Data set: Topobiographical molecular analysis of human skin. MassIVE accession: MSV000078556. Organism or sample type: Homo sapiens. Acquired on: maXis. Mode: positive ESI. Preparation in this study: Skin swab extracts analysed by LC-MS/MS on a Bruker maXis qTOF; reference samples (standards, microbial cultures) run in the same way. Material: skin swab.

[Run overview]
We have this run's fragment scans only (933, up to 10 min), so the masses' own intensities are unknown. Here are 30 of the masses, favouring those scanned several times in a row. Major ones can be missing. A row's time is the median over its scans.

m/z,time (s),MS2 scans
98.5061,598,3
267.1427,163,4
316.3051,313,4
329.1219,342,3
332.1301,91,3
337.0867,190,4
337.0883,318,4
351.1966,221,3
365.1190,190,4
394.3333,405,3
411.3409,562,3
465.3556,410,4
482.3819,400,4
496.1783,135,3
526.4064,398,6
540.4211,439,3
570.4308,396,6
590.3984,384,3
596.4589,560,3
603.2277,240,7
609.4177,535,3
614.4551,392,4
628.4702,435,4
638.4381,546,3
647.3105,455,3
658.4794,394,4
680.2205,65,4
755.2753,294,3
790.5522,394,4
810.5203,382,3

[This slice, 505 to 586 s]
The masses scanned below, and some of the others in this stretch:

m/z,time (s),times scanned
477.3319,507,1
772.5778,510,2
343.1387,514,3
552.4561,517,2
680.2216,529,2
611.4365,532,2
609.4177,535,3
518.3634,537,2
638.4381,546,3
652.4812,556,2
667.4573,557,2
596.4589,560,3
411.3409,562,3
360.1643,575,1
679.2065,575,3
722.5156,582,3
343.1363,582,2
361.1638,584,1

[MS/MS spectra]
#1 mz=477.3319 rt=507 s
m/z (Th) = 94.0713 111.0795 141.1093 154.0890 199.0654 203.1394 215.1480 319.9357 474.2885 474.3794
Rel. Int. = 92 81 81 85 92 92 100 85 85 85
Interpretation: Best ion formula, uncertain: C30H46NaO3+. Another ion of the same compound would help confirm this.

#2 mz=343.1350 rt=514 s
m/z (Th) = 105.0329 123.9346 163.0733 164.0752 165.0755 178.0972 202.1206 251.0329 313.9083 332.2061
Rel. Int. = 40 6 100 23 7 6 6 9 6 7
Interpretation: Best ion formula, uncertain: C16H23O8+. A better scan would help confirm this. (p = 0.58).
Peak formulas, by exact mass: 105.0329 = C7H5O+ | 163.0733 = C10H11O2+

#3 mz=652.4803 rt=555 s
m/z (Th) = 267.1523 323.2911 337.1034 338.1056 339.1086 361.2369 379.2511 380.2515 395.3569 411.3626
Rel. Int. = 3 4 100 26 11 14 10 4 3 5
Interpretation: Best ion formula, uncertain: C35H67NNaO8+. Another ion of the same compound would help confirm this.

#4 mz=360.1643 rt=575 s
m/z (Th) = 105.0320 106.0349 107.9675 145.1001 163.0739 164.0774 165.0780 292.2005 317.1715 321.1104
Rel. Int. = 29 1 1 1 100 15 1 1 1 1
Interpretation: Best ion formula, uncertain: C16H26NO8+. A better scan would help confirm this. (p = 0.71).
Peak formulas, by exact mass: 105.0320 = C7H5O+ | 163.0739 = C10H11O2+

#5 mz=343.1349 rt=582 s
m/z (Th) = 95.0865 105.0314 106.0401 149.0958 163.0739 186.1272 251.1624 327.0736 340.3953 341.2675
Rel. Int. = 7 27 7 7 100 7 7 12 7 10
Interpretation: Best ion formula, uncertain: C16H23O8+. A better scan would help confirm this. (p = 0.67).
Peak formulas, by exact mass: 95.0865 = C7H11+ | 105.0314 = C7H5O+ | 149.0958 = C10H13O+ | 163.0739 = C10H11O2+

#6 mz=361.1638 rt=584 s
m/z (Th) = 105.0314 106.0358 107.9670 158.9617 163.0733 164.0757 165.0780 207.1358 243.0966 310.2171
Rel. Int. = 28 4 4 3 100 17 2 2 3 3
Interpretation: Best ion formula, uncertain: C20H25O6+. Another ion of the same compound would help confirm this. (p = 0.65).
Peak formulas, by exact mass: 105.0314 = C7H5O+ | 163.0733 = C10H11O2+

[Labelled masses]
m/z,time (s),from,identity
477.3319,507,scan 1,tentatively C30H46NaO3+
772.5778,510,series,"likely a PEG-type polymer or detergent, one of a series with steps of C2H4O"
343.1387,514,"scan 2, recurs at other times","tentatively C16H23O8+ (perhaps background, or a peak's tail)"
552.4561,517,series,"likely a PEG-type polymer or detergent, one of a series with steps of C2H4O"
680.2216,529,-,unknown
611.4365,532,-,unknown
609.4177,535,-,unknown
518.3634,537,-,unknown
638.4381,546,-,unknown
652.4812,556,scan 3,tentatively C35H67NNaO8+
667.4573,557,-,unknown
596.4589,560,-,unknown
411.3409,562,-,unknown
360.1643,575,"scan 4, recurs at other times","tentatively C16H26NO8+ (perhaps background, or a peak's tail)"
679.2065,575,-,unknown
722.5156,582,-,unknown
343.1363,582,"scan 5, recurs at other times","tentatively C16H23O8+ (perhaps background, or a peak's tail)"
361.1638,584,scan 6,tentatively C20H25O6+